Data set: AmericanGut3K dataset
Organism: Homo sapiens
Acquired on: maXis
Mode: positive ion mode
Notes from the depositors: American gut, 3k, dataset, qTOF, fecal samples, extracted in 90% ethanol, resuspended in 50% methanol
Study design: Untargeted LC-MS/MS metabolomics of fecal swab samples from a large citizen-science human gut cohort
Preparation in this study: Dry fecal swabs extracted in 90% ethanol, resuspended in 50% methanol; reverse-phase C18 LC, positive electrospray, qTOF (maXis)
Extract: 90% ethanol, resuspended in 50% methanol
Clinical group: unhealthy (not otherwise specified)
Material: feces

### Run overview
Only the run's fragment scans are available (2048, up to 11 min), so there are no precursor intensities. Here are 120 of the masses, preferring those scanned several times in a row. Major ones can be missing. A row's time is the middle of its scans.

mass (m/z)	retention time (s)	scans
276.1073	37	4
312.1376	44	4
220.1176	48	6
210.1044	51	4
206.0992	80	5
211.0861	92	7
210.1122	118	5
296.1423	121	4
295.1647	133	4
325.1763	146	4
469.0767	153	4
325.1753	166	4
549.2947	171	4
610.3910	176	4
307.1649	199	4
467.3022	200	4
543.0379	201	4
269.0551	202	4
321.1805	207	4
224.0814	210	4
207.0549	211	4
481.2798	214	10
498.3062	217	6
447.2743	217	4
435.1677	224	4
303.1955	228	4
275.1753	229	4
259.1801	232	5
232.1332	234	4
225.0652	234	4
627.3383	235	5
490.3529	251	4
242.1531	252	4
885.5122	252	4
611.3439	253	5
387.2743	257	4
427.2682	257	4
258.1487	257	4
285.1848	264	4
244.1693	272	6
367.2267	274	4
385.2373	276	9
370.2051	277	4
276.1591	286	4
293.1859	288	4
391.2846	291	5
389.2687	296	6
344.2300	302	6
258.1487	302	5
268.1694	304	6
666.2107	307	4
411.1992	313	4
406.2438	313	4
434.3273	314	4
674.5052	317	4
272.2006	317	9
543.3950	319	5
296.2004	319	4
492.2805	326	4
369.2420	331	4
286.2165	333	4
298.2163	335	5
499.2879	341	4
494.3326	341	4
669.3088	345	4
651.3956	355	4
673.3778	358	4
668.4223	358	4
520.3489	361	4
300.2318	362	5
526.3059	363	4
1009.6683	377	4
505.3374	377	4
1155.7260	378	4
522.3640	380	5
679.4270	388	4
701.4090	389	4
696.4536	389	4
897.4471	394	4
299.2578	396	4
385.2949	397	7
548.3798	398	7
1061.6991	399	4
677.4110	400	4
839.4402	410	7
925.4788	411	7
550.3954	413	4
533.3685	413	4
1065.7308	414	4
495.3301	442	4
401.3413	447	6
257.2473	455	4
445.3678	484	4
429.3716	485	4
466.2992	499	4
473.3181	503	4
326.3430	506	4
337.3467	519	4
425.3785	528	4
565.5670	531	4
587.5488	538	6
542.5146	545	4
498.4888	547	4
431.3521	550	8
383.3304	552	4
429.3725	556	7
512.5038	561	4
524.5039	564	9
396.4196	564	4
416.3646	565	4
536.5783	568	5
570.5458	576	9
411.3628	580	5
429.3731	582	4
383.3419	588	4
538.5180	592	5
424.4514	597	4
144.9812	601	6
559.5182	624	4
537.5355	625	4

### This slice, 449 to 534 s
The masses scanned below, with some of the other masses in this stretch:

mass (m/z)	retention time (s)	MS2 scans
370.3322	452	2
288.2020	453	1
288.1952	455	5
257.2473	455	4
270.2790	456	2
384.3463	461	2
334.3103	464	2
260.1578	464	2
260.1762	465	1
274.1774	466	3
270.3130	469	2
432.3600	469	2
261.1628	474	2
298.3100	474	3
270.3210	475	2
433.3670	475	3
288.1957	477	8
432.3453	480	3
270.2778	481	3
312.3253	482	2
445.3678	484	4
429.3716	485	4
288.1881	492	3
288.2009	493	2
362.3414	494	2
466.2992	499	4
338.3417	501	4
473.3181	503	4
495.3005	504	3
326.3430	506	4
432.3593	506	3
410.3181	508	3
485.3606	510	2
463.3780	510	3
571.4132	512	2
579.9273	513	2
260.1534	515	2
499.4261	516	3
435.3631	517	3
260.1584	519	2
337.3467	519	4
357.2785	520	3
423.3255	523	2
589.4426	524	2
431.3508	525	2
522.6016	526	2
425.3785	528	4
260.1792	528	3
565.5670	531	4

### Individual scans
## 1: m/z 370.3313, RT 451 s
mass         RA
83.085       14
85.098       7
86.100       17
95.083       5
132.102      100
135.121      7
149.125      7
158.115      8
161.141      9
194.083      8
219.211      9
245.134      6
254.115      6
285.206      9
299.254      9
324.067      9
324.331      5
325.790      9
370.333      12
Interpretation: Composition C22H44NO3+; not identified further. Estimated probability 1.00.
Annotated peaks:
  370.333 C22H44NO3+ (precursor)
  132.102 C6H14NO2+
  83.085 C6H11+

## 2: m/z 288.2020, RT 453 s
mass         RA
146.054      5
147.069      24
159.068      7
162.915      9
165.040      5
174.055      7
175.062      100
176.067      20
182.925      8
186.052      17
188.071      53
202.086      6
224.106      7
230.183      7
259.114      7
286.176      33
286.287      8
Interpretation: Reads as magnesium adduct ion (MgC14H29N2ONa+). Estimated probability 0.58.

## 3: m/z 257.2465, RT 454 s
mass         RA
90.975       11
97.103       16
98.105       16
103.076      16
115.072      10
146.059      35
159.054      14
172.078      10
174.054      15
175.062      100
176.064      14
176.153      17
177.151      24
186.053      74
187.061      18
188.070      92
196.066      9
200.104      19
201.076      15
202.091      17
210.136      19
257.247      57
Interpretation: Composition C16H33O2+; not identified further. This scan alone may not settle the call. Much of the strong signal is not assigned to this ion.

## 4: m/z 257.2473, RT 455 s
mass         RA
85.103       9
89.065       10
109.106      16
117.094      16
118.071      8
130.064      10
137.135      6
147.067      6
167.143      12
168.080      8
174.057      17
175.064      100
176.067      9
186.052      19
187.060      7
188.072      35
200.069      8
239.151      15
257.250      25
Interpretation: Composition C16H33O2+; not identified further. This scan alone may not settle the call. Much of the strong signal is not assigned to this ion.

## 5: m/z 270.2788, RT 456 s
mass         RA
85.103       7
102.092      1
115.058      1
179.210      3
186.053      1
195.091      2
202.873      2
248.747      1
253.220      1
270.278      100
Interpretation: Ion formula probably C17H36NO+.

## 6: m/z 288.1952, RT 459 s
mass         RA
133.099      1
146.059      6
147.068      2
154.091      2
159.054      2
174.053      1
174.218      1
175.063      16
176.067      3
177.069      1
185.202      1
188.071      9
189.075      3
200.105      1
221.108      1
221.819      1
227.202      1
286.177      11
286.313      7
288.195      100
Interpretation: Composition C18H26NO2+; not identified further. Estimated probability 0.98. Class: Quinolines and derivatives.
Annotated peaks:
  288.195 C18H26NO2+ (precursor)
  188.071 C11H10NO2+
  175.063 C10H9NO2+•
  147.068 C9H9NO+•
  146.059 C9H8NO+

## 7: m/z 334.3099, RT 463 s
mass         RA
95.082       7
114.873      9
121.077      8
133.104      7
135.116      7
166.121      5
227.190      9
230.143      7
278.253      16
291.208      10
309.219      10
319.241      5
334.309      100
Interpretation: Ion formula probably C22H40NO+. This scan alone may not settle the call.

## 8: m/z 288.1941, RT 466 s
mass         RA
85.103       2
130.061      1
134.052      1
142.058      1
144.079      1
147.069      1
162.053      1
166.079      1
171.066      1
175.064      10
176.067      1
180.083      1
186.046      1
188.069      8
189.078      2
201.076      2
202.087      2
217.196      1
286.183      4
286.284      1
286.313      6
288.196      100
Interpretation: Ion formula probably C18H26NO2+. This scan alone may not settle the call.

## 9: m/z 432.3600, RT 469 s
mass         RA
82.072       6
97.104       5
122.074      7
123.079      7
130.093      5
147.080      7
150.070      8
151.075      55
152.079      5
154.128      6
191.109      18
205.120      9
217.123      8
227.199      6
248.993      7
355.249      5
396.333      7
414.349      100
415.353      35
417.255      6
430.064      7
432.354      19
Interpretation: Ion formula probably C26H46N3O2+. This scan alone may not settle the call.

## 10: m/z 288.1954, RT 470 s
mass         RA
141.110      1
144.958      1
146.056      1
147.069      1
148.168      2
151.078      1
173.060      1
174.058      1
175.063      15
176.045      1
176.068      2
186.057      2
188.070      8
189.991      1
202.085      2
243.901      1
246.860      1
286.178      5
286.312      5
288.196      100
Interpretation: Composition C18H26NO2+; not identified further. This scan alone may not settle the call. Estimated probability 0.96.
Annotated peaks:
  288.196 C18H26NO2+ (precursor)
  188.070 C11H10NO2+
  175.063 C10H9NO2+•
  173.060 C11H9O2+

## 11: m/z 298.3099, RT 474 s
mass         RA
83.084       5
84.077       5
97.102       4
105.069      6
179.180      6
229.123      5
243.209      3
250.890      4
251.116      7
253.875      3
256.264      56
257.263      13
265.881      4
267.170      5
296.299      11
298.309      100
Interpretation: C19H40NO+; most likely C19H39NO as [M+H]+. No structure assigned. This scan alone may not settle the call. Estimated probability 0.84.
Annotated peaks:
  298.309 C19H40NO+ (precursor)
  256.264 C16H34NO+ loss of C3H6
Chance of each structure for C19H39NO [M+H]+:
  Palmitoylisopropylamide, CCCCCCCCCCCCCCCC(=O)NC(C)C 12%
  Hexadecanoic acid propylamide, CCCCCCCCCCCCCCCC(=O)NCCC 4%
  other 84%

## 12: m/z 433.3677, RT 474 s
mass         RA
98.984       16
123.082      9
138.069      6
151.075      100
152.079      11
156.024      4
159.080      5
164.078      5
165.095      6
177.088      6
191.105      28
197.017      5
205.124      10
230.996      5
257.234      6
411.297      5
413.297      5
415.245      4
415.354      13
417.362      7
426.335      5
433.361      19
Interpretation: Ion formula probably C28H49O3+. Estimated probability 0.81.
Annotated peaks:
  159.080 C11H11O+
  151.075 C9H11O2+

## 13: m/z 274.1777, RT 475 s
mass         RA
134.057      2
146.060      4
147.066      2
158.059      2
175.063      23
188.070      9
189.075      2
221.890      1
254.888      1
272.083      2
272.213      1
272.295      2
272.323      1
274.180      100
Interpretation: C17H24NO2+; most likely C17H23NO2 as [M+H]+. No structure assigned. Estimated probability 0.73.
Annotated peaks:
  274.180 C17H24NO2+ (precursor)
  188.070 C11H10NO2+ loss of C6H14
  175.063 C10H9NO2+•
  158.059 C10H8NO+
  146.060 C9H8NO+

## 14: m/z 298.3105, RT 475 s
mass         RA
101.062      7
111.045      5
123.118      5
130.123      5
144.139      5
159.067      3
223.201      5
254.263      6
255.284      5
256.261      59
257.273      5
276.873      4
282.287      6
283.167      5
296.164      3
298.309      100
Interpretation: Composition C19H40NO+; not identified further.

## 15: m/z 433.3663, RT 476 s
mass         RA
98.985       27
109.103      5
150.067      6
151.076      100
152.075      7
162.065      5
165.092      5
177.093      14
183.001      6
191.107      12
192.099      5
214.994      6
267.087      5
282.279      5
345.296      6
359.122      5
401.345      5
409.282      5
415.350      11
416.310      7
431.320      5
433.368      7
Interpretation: Ion formula probably C28H49O3+. This scan alone may not settle the call.

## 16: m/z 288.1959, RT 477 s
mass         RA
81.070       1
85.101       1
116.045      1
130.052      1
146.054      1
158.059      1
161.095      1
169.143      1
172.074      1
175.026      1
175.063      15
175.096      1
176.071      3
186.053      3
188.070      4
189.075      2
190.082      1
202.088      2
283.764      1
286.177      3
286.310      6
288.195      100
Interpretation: Composition C18H26NO2+; not identified further. Estimated probability 0.98. Class: Quinolines and derivatives.
Annotated peaks:
  288.195 C18H26NO2+ (precursor)
  188.070 C11H10NO2+
  176.071 C10H10NO2+
  175.063 C10H9NO2+•
  161.095 C11H13O+
  158.059 C10H8NO+
  85.101 C6H13+
  81.070 C6H9+

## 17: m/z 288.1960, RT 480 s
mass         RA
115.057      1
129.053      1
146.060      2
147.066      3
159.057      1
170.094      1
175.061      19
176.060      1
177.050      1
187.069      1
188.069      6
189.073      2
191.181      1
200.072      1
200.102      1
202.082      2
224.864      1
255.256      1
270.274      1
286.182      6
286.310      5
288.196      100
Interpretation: Ion formula probably C18H26NO2+.

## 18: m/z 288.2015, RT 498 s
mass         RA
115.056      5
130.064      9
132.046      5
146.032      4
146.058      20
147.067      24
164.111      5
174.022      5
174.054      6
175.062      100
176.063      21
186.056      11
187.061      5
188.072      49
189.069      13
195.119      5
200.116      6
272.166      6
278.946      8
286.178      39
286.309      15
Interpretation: Reads as magnesium adduct ion (MgC14H29N2ONa+). Estimated probability 0.58.

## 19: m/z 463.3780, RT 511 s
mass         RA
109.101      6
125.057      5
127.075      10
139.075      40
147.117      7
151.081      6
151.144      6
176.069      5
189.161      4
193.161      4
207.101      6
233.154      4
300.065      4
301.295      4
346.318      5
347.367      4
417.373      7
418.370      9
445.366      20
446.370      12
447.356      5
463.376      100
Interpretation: Composition C29H51O4+; not identified further. Estimated probability 0.94.
Annotated peaks:
  463.376 C29H51O4+ (precursor)
  445.366 C29H49O3+ loss of H2O
  417.373 C28H49O2+ loss of CH2O2
  347.367 C25H47+
  233.154 C15H21O2+
  207.101 C12H15O3+
  147.117 C11H15+
  139.075 C8H11O2+
  127.075 C7H11O2+
  109.101 C8H13+

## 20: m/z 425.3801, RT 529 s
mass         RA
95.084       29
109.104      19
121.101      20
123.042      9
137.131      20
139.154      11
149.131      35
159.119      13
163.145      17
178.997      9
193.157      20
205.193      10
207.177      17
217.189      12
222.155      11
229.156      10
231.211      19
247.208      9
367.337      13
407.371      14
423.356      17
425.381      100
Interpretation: Precursor loses H2O to 407.371. Fragments with one fitting formula: 121.101 C9H13+. Formula: undetermined. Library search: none.

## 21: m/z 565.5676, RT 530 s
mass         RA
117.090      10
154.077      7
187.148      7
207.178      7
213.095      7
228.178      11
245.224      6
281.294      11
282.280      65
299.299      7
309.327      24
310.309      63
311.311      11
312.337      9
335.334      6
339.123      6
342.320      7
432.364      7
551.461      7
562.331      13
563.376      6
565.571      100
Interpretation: Formula: undetermined. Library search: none.

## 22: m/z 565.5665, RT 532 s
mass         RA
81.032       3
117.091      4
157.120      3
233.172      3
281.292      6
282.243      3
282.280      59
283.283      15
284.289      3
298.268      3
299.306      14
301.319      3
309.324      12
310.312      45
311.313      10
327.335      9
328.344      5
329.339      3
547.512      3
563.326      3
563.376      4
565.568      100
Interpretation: Likely N-[2-(hexadecanoylamino)ethyl]octadecanamide, CCCCCCCCCCCCCCCCCC(=O)NCCNC(=O)CCCCCCCCCCCCCCC or a close isomer (C36H72N2O2, [M+H]+). Estimated probability 0.74. Class: Fatty Acyls. This scan alone may not settle the call.
Annotated peaks:
  565.568 C36H73N2O2+ (precursor)
  327.335 C20H43N2O+
  299.306 C18H39N2O+
  282.280 C18H36NO+
  282.243 C17H32NO2+
  117.091 C6H13O2+
  81.032 C5H5O+

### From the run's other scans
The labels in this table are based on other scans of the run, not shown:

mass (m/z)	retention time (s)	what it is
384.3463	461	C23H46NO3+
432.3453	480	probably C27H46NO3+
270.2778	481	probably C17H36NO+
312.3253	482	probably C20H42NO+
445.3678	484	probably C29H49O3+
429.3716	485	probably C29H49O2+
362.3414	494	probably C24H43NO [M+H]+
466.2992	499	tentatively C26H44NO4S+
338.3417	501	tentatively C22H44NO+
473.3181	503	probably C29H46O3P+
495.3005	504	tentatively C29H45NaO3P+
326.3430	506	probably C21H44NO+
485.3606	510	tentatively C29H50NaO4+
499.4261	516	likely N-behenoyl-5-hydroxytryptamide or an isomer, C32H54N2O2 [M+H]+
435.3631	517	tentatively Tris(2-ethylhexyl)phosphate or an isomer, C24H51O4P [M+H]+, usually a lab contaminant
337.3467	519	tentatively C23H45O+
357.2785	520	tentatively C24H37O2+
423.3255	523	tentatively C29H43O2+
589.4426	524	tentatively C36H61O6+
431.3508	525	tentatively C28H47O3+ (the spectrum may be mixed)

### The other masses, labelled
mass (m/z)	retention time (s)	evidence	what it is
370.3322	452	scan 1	C22H44NO3+
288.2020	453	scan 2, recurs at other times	probably a magnesium adduct ion (perhaps background, or a peak's tail)
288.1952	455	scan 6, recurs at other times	C18H26NO2+ (perhaps background, or a peak's tail)
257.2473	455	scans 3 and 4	probably C16H33O2+ (the spectrum may be mixed)
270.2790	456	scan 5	tentatively C17H36NO+
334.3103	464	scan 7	tentatively C22H40NO+
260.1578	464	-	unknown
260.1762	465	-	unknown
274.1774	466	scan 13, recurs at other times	probably C17H23NO2 [M+H]+ (perhaps background, or a peak's tail)
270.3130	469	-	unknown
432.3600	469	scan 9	tentatively C26H46N3O2+
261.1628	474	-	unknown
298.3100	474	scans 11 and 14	probably C19H39NO [M+H]+
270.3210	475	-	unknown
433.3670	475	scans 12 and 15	tentatively C28H49O3+
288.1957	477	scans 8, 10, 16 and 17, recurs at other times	tentatively C18H26NO2+ (perhaps background, or a peak's tail)
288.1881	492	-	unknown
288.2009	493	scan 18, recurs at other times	probably a magnesium adduct ion (perhaps background, or a peak's tail)
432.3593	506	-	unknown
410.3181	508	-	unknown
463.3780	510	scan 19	C29H51O4+
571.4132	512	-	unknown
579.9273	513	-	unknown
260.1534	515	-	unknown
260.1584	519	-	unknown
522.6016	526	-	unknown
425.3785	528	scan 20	unknown
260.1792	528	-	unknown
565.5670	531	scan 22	likely N-[2-(hexadecanoylamino)ethyl]octadecanamide or an isomer, C36H72N2O2 [M+H]+, usually a lab contaminant